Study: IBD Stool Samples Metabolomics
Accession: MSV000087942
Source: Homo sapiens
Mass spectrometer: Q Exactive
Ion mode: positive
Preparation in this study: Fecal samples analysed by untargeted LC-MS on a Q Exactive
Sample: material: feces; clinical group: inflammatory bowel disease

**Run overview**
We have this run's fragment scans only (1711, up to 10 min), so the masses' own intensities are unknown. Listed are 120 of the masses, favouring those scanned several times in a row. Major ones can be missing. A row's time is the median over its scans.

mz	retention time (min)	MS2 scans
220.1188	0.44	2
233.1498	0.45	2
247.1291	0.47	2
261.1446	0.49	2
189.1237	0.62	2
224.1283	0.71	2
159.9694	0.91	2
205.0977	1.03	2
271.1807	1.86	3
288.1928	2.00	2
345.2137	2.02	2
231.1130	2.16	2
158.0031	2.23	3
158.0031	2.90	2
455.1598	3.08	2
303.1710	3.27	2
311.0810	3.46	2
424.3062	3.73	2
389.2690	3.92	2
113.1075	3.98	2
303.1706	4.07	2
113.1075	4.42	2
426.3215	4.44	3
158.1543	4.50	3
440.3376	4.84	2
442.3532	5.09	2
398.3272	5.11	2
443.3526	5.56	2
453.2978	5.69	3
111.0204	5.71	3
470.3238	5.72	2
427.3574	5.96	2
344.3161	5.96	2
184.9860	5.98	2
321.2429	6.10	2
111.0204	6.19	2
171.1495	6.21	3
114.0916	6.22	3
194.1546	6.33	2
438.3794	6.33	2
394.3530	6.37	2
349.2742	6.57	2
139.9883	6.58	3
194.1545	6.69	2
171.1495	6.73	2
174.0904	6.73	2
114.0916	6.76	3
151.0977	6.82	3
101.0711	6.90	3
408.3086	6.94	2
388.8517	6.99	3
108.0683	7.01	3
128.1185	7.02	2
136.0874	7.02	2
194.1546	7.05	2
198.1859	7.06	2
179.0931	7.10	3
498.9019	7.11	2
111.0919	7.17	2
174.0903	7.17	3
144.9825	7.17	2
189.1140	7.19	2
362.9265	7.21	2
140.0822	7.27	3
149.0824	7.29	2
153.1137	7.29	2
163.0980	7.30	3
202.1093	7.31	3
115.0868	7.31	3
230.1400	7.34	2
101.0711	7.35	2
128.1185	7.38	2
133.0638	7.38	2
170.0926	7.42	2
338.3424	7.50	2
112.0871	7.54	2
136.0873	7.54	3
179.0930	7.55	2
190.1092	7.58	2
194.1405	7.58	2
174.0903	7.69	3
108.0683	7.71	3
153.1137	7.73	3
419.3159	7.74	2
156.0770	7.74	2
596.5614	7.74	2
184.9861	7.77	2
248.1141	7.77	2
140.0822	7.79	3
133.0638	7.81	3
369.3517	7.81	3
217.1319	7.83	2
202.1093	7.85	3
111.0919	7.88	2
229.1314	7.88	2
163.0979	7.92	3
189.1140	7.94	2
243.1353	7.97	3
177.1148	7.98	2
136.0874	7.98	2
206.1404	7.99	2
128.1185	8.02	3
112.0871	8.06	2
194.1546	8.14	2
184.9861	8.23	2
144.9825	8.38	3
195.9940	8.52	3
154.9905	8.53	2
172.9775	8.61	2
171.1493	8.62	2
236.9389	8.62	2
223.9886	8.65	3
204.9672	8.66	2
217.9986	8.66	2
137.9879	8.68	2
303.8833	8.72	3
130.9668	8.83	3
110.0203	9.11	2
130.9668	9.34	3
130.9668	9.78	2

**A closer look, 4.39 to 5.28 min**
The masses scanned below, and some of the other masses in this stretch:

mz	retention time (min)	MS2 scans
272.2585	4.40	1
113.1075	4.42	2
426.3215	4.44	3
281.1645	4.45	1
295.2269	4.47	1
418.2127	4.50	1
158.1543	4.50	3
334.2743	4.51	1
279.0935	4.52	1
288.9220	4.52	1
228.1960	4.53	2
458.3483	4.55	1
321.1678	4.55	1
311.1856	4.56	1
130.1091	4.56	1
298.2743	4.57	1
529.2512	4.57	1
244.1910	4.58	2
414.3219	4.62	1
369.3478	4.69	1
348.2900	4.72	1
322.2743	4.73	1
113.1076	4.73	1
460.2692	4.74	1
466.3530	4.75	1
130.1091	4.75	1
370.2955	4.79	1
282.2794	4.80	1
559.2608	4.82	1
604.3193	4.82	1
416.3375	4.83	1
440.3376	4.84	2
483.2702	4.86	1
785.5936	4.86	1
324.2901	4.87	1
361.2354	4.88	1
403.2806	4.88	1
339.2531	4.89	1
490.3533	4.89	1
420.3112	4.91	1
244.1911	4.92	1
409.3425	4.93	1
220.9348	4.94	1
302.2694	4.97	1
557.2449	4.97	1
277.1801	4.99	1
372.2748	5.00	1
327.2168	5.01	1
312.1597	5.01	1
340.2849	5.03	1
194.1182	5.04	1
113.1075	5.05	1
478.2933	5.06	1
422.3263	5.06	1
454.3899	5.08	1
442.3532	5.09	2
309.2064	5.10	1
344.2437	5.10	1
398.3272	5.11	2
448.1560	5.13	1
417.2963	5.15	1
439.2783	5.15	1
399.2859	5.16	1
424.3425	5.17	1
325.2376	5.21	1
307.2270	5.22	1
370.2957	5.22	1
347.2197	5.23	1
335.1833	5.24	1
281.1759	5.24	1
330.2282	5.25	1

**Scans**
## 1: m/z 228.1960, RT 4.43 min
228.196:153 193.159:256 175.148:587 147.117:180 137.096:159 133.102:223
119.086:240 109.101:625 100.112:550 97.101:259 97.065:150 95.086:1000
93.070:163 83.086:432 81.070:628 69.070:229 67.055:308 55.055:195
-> The ion is C13H26NO2+. Likely class: Fatty Acyls.
Fragment ions:
- 228.196 precursor
- 193.159 C13H21O+ loss of H2O + NH3
- 175.148 C13H19+ loss of 2 H2O + NH3
- 147.117 C11H15+
- 133.102 C10H13+
- 119.086 C9H11+
- 109.101 C8H13+
- 100.112 C6H14N+
- 97.101 C7H13+
- 97.065 C6H9O+
- 95.086 C7H11+
- 93.070 C7H9+
- 83.086 C6H11+
- 81.070 C6H9+
- 69.070 C5H9+
- 67.055 C5H7+
- 55.055 C4H7+

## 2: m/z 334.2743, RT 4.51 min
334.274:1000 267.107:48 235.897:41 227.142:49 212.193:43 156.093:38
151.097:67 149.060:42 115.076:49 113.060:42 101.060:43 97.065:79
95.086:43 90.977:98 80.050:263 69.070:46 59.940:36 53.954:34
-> The ion is C21H36NO2+.
Fragment ions:
- 334.274 precursor
- 156.093 C12H12+•
- 149.060 C9H9O2+
- 115.076 C6H11O2+
- 113.060 C6H9O2+
- 101.060 C5H9O2+
- 97.065 C6H9O+
- 95.086 C7H11+
- 80.050 C5H6N+
- 69.070 C5H9+

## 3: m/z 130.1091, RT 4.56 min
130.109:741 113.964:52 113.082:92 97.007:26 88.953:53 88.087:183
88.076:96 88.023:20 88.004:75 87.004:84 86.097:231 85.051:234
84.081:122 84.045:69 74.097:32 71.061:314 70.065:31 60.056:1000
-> Likely formula C4H11N5 ([M+H]+, ion C4H12N5+). Likely class: Organonitrogen compounds.
Fragment ions:
- 130.109 precursor
- 113.082 C4H9N4+ loss of NH3
- 88.087 C3H10N3+ loss of CH2N2
- 71.061 C3H7N2+ loss of CH5N3

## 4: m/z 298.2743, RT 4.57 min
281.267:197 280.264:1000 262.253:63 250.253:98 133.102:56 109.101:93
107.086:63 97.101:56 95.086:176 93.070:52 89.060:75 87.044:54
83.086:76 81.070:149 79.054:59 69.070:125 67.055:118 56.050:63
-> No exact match. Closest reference: SPB 17:1;O2 ([M+H]+ 286.2741), shifted by +12.0000 (+C). That gives C18H35NO2 ([M+H]+). The link is tentative.
Fragment ions:
- 280.264 C18H34NO+ loss of H2O
- 262.253 C18H32N+ loss of 2 H2O
- 250.253 C17H32N+ loss of CH4O2
- 133.102 C10H13+
- 109.101 C8H13+
- 107.086 C8H11+
- 97.101 C7H13+
- 95.086 C7H11+
- 93.070 C7H9+
- 83.086 C6H11+
- 81.070 C6H9+
- 79.054 C6H7+
- 69.070 C5H9+
- 67.055 C5H7+
- 56.050 C3H6N+

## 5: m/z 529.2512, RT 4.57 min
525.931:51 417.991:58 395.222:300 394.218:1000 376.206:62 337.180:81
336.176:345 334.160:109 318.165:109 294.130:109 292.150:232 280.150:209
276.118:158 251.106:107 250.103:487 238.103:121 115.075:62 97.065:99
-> Likely formula C32H33FN2O4 ([M+H]+, ion C32H34FN2O4+). Likely class: Pyrroles.
Structure candidates for C32H33FN2O4 [M+H]+, most likely first:
- CC(=O)CC(O)CCn1c(-c2ccc(F)cc2)c(-c2ccccc2)c(C(=O)Nc2ccccc2O)c1C(C)C (in silico): 15%
- CC(=O)CC(O)CCn1c(-c2ccc(F)cc2)c(-c2ccccc2)c(C(=O)Nc2ccc(O)cc2)c1C(C)C (in silico): 6%
- something else: 79%
Fragment ions:
- 376.206 C28H26N+
- 318.165 C22H21FN+
- 294.130 C19H17FNO+
- 292.150 C20H19FN+
- 280.150 C19H19FN+
- 276.118 C19H15FN+
- 250.103 C17H13FN+
- 238.103 C16H13FN+
- 115.075 C6H11O2+
- 97.065 C6H9O+

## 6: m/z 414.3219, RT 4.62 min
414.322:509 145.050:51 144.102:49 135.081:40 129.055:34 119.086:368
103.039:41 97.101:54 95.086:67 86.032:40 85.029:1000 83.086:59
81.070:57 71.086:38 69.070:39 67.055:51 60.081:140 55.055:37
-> [M+H]+ of CAR 16:1;O, C23H43NO5 (rule-based lipid annotation). The places of the oxygens and of any double bond are not determined.
Fragment ions:
- 414.322 precursor
- 145.050 C6H9O4+
- 144.102 C7H14NO2+
- 119.086 C9H11+
- 103.039 C4H7O3+
- 97.101 C7H13+
- 95.086 C7H11+
- 85.029 C4H5O2+
- 83.086 C6H11+
- 81.070 C6H9+
- 67.055 C5H7+
- 60.081 C3H10N+

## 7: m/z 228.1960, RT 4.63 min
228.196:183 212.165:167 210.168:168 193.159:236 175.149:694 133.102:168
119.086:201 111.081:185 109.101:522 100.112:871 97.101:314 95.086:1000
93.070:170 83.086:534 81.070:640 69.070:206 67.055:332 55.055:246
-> The ion is C13H26NO2+.
Fragment ions:
- 228.196 precursor
- 212.165 C12H22NO2+ loss of CH4
- 193.159 C13H21O+ loss of H2O + NH3
- 175.149 C13H19+ loss of 2 H2O + NH3
- 133.102 C10H13+
- 119.086 C9H11+
- 111.081 C7H11O+
- 109.101 C8H13+
- 100.112 C6H14N+
- 97.101 C7H13+
- 95.086 C7H11+
- 93.070 C7H9+
- 83.086 C6H11+
- 81.070 C6H9+
- 69.070 C5H9+
- 67.055 C5H7+
- 55.055 C4H7+

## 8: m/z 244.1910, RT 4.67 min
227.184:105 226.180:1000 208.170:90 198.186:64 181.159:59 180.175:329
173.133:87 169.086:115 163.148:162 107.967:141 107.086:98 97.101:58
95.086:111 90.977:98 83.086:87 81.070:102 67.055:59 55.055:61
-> Likely formula C13H25NO3 ([M+H]+, ion C13H26NO3+). Likely class: Fatty Acyls.
Structure candidates for C13H25NO3 [M+H]+, most likely first:
- 13-amino-13-oxotridecanoic acid, NC(=O)CCCCCCCCCCCC(=O)O (in silico): 21%
- something else: 79%
Fragment ions:
- 226.180 C13H24NO2+ loss of H2O
- 208.170 C13H22NO+ loss of 2 H2O
- 198.186 C12H24NO+ loss of CH2O2
- 181.159 C12H21O+ loss of CH5NO2
- 180.175 C12H22N+ loss of CH2O2 + H2O
- 173.133 C13H17+
- 163.148 C12H19+
- 107.086 C8H11+
- 97.101 C7H13+
- 95.086 C7H11+
- 83.086 C6H11+
- 81.070 C6H9+
- 67.055 C5H7+
- 55.055 C4H7+

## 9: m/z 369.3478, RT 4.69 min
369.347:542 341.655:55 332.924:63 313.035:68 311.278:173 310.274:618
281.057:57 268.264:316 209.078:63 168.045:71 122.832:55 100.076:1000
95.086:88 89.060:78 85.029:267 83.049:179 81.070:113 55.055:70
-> The ion is C22H45N2O2+.
Fragment ions:
- 369.347 precursor
- 310.274 C19H36NO2+ loss of C3H9N
- 268.264 C17H34NO+
- 100.076 C5H10NO+
- 95.086 C7H11+
- 85.029 C4H5O2+
- 83.049 C5H7O+
- 81.070 C6H9+
- 55.055 C4H7+

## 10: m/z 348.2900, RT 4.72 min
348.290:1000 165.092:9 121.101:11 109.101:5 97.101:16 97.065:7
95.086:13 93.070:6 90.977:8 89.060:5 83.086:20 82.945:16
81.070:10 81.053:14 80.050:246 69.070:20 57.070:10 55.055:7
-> The ion is C22H38NO2+.
Fragment ions:
- 348.290 precursor
- 121.101 C9H13+
- 97.101 C7H13+
- 95.086 C7H11+
- 83.086 C6H11+
- 81.070 C6H9+
- 80.050 C5H6N+
- 69.070 C5H9+
- 57.070 C4H9+

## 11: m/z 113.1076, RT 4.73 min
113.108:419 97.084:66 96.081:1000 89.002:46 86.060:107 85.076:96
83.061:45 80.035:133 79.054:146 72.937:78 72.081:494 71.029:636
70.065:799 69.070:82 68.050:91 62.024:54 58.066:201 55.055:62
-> The ion is C6H13N2+.
Fragment ions:
- 113.108 precursor
- 96.081 C6H10N+ loss of NH3
- 85.076 C4H9N2+ loss of C2H4
- 83.061 C4H7N2+ loss of C2H6
- 72.081 C4H10N+ loss of C2H3N
- 70.065 C4H8N+ loss of C2H5N
- 69.070 C5H9+ loss of CH4N2
- 68.050 C4H6N+ loss of C2H7N
- 58.066 C3H8N+ loss of C3H5N
- 55.055 C4H7+ loss of C2H6N2

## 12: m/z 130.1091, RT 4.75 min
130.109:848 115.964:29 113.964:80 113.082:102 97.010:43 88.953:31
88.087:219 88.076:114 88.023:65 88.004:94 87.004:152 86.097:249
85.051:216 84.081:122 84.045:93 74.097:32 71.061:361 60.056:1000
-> Likely formula C4H11N5 ([M+H]+, ion C4H12N5+). Likely class: Organonitrogen compounds.
Fragment ions:
- 130.109 precursor
- 113.082 C4H9N4+ loss of NH3
- 88.087 C3H10N3+ loss of CH2N2
- 71.061 C3H7N2+ loss of CH5N3

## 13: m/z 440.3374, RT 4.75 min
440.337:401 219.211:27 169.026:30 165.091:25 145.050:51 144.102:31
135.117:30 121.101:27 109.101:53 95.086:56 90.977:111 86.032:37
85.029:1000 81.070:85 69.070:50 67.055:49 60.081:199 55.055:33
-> [M+H]+ of CAR 18:2;O, C25H45NO5 (rule-based lipid annotation). Only the carbons, unsaturation and extra oxygens of the chain are known.
Fragment ions:
- 440.337 precursor
- 145.050 C6H9O4+
- 109.101 C8H13+
- 95.086 C7H11+
- 85.029 C4H5O2+
- 81.070 C6H9+
- 69.070 C5H9+
- 67.055 C5H7+
- 60.081 C3H10N+

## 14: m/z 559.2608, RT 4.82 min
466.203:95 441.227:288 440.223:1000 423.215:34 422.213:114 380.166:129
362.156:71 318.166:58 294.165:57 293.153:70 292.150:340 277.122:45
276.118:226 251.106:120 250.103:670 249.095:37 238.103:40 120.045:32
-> Likely formula C33H35FN2O5 ([M+H]+, ion C33H36FN2O5+). Likely class: Pyrroles.
Fragment ions:
- 318.166 C22H21FN+
- 294.165 C20H21FN+
- 292.150 C20H19FN+
- 276.118 C19H15FN+
- 250.103 C17H13FN+
- 238.103 C16H13FN+

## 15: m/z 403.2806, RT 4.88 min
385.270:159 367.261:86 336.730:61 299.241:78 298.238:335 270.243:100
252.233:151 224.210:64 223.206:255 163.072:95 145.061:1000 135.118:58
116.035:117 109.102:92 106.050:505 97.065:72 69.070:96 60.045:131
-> Likely formula C20H38N2O6 ([M+H]+, ion C20H39N2O6+). Likely class: Carboxylic acids and derivatives.
Structure candidates for C20H38N2O6 [M+H]+, most likely first:
- CC(C)CCCCCCCCCC(O)CC(=O)NCC(=O)NC(CO)C(=O)O (in silico): 12%
- CCCCCCCCCCCCC(O)CC(=O)NCC(=O)NC(CO)C(=O)O (in silico): 6%
- something else: 82%
Fragment ions:
- 385.270 C20H37N2O5+ loss of H2O
- 298.238 C17H32NO3+
- 270.243 C16H32NO2+
- 252.233 C16H30NO+
- 223.206 C15H27O+
- 163.072 C5H11N2O4+
- 145.061 C5H9N2O3+
- 135.118 C10H15+
- 116.035 C4H6NO3+
- 109.102 C8H13+
- 106.050 C3H8NO3+
- 97.065 C6H9O+
- 69.070 C5H9+
- 60.045 C2H6NO+

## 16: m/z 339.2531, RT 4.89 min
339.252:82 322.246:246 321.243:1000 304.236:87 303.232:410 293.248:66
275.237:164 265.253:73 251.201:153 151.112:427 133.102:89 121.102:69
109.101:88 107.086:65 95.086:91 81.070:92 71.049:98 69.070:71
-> Likely formula C20H34O4 ([M+H]+, ion C20H35O4+).
Fragment ions:
- 339.252 precursor
- 321.243 C20H33O3+ loss of H2O
- 303.232 C20H31O2+ loss of 2 H2O
- 293.248 C19H33O2+ loss of CH2O2
- 275.237 C19H31O+ loss of CH2O2 + H2O
- 265.253 C18H33O+ loss of C2H2O3
- 251.201 C16H27O2+ loss of C4H8O2
- 151.112 C10H15O+
- 133.102 C10H13+
- 121.102 C9H13+
- 109.101 C8H13+
- 107.086 C8H11+
- 95.086 C7H11+
- 81.070 C6H9+
- 71.049 C4H7O+
- 69.070 C5H9+

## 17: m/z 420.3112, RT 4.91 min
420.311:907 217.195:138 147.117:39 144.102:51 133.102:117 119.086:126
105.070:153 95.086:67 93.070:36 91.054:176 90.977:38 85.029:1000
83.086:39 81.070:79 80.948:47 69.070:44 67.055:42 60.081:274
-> Tentatively the lipid CAR 18:4 (C25H41NO4, [M+H]+).
Fragment ions:
- 420.311 precursor
- 217.195 C16H25+
- 144.102 C7H14NO2+
- 133.102 C10H13+
- 119.086 C9H11+
- 105.070 C8H9+
- 95.086 C7H11+
- 91.054 C7H7+
- 85.029 C4H5O2+
- 81.070 C6H9+
- 69.070 C5H9+
- 67.055 C5H7+
- 60.081 C3H10N+

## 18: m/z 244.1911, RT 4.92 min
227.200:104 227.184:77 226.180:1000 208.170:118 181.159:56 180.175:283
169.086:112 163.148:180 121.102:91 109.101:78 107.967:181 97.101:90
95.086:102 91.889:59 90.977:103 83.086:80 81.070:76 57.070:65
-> Likely formula C13H25NO3 ([M+H]+, ion C13H26NO3+). Likely class: Fatty Acyls.
Structure candidates for C13H25NO3 [M+H]+, most likely first:
- 13-amino-13-oxotridecanoic acid, NC(=O)CCCCCCCCCCCC(=O)O (in silico): 21%
- something else: 79%
Fragment ions:
- 226.180 C13H24NO2+ loss of H2O
- 208.170 C13H22NO+ loss of 2 H2O
- 181.159 C12H21O+ loss of CH5NO2
- 180.175 C12H22N+ loss of CH2O2 + H2O
- 163.148 C12H19+
- 121.102 C9H13+
- 109.101 C8H13+
- 97.101 C7H13+
- 95.086 C7H11+
- 83.086 C6H11+
- 81.070 C6H9+
- 57.070 C4H9+

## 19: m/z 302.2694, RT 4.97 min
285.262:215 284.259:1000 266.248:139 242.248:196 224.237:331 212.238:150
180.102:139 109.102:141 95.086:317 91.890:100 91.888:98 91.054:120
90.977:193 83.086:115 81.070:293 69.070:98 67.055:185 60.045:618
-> Tentatively the lipid Cer 17:0;O2 (C17H35NO3, [M+H]+).
Fragment ions:
- 284.259 C17H34NO2+ loss of H2O
- 266.248 C17H32NO+ loss of 2 H2O
- 242.248 C15H32NO+ loss of C2H4O2
- 224.237 C15H30N+ loss of C2H6O3
- 212.238 C14H30N+ loss of C3H6O3
- 109.102 C8H13+
- 95.086 C7H11+
- 91.054 C7H7+
- 83.086 C6H11+
- 81.070 C6H9+
- 69.070 C5H9+
- 67.055 C5H7+
- 60.045 C2H6NO+

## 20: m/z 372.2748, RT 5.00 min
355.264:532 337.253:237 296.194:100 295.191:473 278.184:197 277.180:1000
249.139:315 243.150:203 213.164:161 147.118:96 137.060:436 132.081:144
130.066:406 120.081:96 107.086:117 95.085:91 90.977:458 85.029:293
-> The ion is C20H38NO5+.
Fragment ions:
- 295.191 C17H27O4+
- 277.180 C17H25O3+
- 147.118 C11H15+
- 137.060 C8H9O2+
- 132.081 C9H10N+
- 130.066 C9H8N+
- 120.081 C8H10N+
- 107.086 C8H11+
- 95.085 C7H11+
- 85.029 C4H5O2+

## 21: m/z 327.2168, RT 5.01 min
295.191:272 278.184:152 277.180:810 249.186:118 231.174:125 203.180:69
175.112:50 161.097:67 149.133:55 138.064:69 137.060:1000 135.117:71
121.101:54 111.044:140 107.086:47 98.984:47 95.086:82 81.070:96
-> Likely formula C18H30O5 ([M+H]+, ion C18H31O5+).
Structure candidates for C18H30O5 [M+H]+, most likely first:
- 11-(2-methoxy-3,4-dimethyl-5-oxofuran-2-yl)undecanoic acid, COC1(CCCCCCCCCCC(=O)O)OC(=O)C(C)=C1C: 41%
- COC(=O)CCCCCCCCCCC1(O)OC(=O)C(C)=C1C: 11%
- something else: 48%
Fragment ions:
- 295.191 C17H27O4+ loss of CH4O
- 277.180 C17H25O3+
- 249.186 C16H25O2+ loss of C2H6O3
- 231.174 C16H23O+
- 203.180 C15H23+
- 175.112 C12H15O+
- 161.097 C11H13O+
- 149.133 C11H17+
- 137.060 C8H9O2+
- 135.117 C10H15+
- 121.101 C9H13+
- 111.044 C6H7O2+
- 107.086 C8H11+
- 95.086 C7H11+
- 81.070 C6H9+

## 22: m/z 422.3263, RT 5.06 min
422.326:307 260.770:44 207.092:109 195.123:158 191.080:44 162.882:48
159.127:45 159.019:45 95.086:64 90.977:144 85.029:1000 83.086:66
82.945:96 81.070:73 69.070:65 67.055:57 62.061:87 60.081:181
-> Best ion formula, uncertain: C25H44NO4+. Likely class: Fatty Acyls.
Fragment ions:
- 422.326 precursor
- 95.086 C7H11+
- 85.029 C4H5O2+
- 83.086 C6H11+
- 81.070 C6H9+
- 69.070 C5H9+
- 67.055 C5H7+
- 62.061 C2H8NO+
- 60.081 C3H10N+

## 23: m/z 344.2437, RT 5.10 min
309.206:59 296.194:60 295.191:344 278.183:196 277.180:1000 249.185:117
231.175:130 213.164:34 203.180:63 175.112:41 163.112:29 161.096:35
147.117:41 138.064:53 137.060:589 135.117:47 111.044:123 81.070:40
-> Likely formula C18H30O5 ([M+NH4]+, ion C18H34NO5+).
Structure candidates for C18H30O5 [M+NH4]+, most likely first:
- 11-(2-methoxy-3,4-dimethyl-5-oxofuran-2-yl)undecanoic acid, COC1(CCCCCCCCCCC(=O)O)OC(=O)C(C)=C1C: 21%
- COC(=O)CCCCCCCCCCC1(O)OC(=O)C(C)=C1C: 5%
- methyl 13-oxo-13-(2-oxooxolan-3-yl)tridecanoate, COC(=O)CCCCCCCCCCCC(=O)C1CCOC1=O: 4%
- something else: 70%
Fragment ions:
- 309.206 C18H29O4+ loss of H2O + NH3
- 295.191 C17H27O4+
- 277.180 C17H25O3+
- 249.185 C16H25O2+
- 231.175 C16H23O+
- 203.180 C15H23+
- 175.112 C12H15O+
- 147.117 C11H15+
- 137.060 C8H9O2+
- 135.117 C10H15+
- 111.044 C6H7O2+
- 81.070 C6H9+

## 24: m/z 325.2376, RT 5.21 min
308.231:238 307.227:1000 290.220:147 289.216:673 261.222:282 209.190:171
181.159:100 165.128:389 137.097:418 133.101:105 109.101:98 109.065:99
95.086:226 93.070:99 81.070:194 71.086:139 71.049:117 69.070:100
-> Likely formula C19H32O4 ([M+H]+, ion C19H33O4+).
Fragment ions:
- 307.227 C19H31O3+ loss of H2O
- 289.216 C19H29O2+ loss of 2 H2O
- 261.222 C18H29O+ loss of CH2O2 + H2O
- 209.190 C14H25O+
- 181.159 C12H21O+
- 165.128 C11H17O+
- 137.097 C9H13O+
- 133.101 C10H13+
- 109.101 C8H13+
- 109.065 C7H9O+
- 95.086 C7H11+
- 93.070 C7H9+
- 81.070 C6H9+
- 71.086 C5H11+
- 71.049 C4H7O+
- 69.070 C5H9+

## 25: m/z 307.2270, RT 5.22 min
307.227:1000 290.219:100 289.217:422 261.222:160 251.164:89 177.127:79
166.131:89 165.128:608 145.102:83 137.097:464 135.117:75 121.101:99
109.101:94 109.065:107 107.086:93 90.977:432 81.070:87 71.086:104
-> Elutes with scan 24, and together they fit one molecule, C19H32O4, as [M+H]+ there and [M+H-H2O]+ here. So this ion is probably C19H31O3+.
Fragment ions:
- 307.227 precursor
- 289.217 C19H29O2+ loss of H2O
- 261.222 C18H29O+ loss of CH2O2
- 251.164 C15H23O3+ loss of C4H8
- 177.127 C12H17O+
- 165.128 C11H17O+
- 145.102 C11H13+
- 137.097 C9H13O+
- 135.117 C10H15+
- 121.101 C9H13+
- 109.101 C8H13+
- 109.065 C7H9O+
- 107.086 C8H11+
- 81.070 C6H9+
- 71.086 C5H11+

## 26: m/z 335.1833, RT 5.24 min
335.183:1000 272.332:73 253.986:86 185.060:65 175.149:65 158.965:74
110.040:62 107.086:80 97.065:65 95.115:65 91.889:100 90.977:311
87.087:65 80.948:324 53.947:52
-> The ion is C17H28NaO5+. Another ion of the same compound would help confirm this.

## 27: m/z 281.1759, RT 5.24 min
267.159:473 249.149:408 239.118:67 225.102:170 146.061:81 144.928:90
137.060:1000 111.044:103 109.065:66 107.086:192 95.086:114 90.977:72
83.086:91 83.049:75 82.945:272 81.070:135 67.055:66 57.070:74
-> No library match. Formula candidates: C16H25O4+ 0.21. Precursor loses CH4O to 249.149. Low-mass fragments fit 137.060 C8H9O2+, 111.044 C6H7O2+, 109.065 C7H9O+, 107.086 C8H11+, 95.086 C7H11+, 83.086 C6H11+, 83.049 C5H7O+, 81.070 C6H9+, 67.055 C5H7+, 57.070 C4H9+.

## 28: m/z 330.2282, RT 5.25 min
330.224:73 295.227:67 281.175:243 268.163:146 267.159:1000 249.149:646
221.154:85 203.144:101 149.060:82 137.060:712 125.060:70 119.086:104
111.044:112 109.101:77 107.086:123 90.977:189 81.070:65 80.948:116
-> Likely formula C17H28O5 ([M+NH4]+, ion C17H32NO5+).
Structure candidates for C17H28O5 [M+NH4]+, most likely first:
- methyl 9-(2-methoxy-3,4-dimethyl-5-oxofuran-2-yl)nonanoate, COC(=O)CCCCCCCCC1(OC)OC(=O)C(C)=C1C: 44%
- dimethyl 2-(2-oxocyclododecyl)propanedioate, COC(=O)C(C(=O)OC)C1CCCCCCCCCCC1=O: 8%
- something else: 48%
Fragment ions:
- 281.175 C16H25O4+
- 267.159 C15H23O4+
- 249.149 C15H21O3+
- 221.154 C14H21O2+
- 203.144 C14H19O+
- 149.060 C9H9O2+
- 137.060 C8H9O2+
- 125.060 C7H9O2+
- 119.086 C9H11+
- 111.044 C6H7O2+
- 109.101 C8H13+
- 107.086 C8H11+
- 81.070 C6H9+

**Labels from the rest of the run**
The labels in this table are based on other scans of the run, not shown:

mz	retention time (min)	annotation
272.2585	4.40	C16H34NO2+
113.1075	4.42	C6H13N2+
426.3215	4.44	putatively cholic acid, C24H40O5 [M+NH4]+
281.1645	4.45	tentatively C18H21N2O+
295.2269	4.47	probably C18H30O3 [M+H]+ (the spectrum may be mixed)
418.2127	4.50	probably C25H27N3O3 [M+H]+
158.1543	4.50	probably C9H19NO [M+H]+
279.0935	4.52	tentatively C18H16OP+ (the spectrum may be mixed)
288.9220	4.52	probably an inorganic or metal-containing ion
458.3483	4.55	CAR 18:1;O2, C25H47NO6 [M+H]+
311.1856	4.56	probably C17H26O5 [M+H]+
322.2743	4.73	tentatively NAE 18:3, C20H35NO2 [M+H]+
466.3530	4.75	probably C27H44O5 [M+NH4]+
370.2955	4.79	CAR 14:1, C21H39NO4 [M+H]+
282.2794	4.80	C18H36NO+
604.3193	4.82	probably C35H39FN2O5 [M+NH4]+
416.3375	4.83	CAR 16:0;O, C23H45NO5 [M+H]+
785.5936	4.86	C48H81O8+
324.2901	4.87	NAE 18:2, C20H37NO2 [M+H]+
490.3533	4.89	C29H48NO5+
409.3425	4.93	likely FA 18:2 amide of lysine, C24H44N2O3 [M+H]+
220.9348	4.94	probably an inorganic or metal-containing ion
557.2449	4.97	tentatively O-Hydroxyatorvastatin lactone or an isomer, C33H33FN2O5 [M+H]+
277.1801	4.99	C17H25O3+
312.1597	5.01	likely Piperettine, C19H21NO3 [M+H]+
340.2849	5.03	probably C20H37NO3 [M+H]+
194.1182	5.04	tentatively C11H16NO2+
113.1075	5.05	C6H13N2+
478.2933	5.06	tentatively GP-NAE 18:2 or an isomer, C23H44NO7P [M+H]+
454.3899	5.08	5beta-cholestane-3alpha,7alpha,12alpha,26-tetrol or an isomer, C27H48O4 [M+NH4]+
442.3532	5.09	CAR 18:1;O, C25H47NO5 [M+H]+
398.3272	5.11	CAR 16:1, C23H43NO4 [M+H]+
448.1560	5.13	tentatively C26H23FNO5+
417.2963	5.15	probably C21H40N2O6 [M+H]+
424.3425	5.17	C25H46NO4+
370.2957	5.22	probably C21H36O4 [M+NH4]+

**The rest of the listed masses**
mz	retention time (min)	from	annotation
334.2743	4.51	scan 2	C21H36NO2+
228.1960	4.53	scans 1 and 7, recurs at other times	C13H26NO2+ (perhaps background, or a peak's tail)
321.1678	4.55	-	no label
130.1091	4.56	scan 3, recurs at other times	probably C4H11N5 [M+H]+ (perhaps background, or a peak's tail)
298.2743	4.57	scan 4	probably C18H35NO2 [M+H]+
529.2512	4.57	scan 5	probably C32H33FN2O4 [M+H]+
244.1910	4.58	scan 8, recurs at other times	probably C13H25NO3 [M+H]+ (perhaps background, or a peak's tail)
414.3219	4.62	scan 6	CAR 16:1;O, C23H43NO5 [M+H]+
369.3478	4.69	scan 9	C22H45N2O2+
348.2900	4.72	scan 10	C22H38NO2+
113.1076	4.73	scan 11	C6H13N2+
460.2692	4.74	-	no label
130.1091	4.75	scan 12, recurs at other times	probably C4H11N5 [M+H]+ (perhaps background, or a peak's tail)
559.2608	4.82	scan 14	probably C33H35FN2O5 [M+H]+
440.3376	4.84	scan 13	CAR 18:2;O, C25H45NO5 [M+H]+
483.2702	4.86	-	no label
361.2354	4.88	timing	probably [M+Na]+ of the molecule that gives 339.2531 (C20H34O4)
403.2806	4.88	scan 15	probably C20H38N2O6 [M+H]+
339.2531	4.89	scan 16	probably C20H34O4 [M+H]+
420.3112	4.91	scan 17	tentatively CAR 18:4, C25H41NO4 [M+H]+
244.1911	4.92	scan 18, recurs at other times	probably C13H25NO3 [M+H]+ (perhaps background, or a peak's tail)
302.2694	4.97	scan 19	tentatively Cer 17:0;O2, C17H35NO3 [M+H]+
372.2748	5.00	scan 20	C20H38NO5+
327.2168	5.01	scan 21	probably C18H30O5 [M+H]+
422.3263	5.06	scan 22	tentatively C25H44NO4+
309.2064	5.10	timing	probably [M+H-H2O]+ of the molecule that gives 344.2437 (C18H30O5)
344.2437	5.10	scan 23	probably C18H30O5 [M+NH4]+
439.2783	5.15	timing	probably [M+Na]+ of the molecule that gives 417.2963 (C21H40N2O6)
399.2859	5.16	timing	probably [M+H-H2O]+ of the molecule that gives 417.2963 (C21H40N2O6)
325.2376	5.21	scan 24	probably C19H32O4 [M+H]+
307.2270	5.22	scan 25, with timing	probably [M+H-H2O]+ of the molecule that gives 325.2376 (C19H32O4)
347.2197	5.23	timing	probably [M+Na]+ of the molecule that gives 325.2376 (C19H32O4)
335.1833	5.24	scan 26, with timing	probably [M+Na]+ of the molecule that gives 330.2282 (C17H28O5)
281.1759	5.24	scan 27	no label
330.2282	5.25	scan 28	probably C17H28O5 [M+NH4]+

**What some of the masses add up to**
- At 4.89 min, 2 masses probably come from one molecule, C20H34O4: 339.2531 [M+H]+ and 361.2354 [M+Na]+.
- At 5.10 min, 2 masses probably come from one molecule, C18H30O5: 344.2437 [M+NH4]+ and 309.2064 [M+H-H2O]+.
- At 5.15 min, 3 masses probably come from one molecule, C21H40N2O6: 417.2963 [M+H]+, 439.2783 [M+Na]+ and 399.2859 [M+H-H2O]+.
- At 5.21 min, 3 masses probably come from one molecule, C19H32O4: 325.2376 [M+H]+, 347.2197 [M+Na]+ and 307.2270 [M+H-H2O]+.
- At 5.25 min, 2 masses probably come from one molecule, C17H28O5: 330.2282 [M+NH4]+ and 335.1833 [M+Na]+.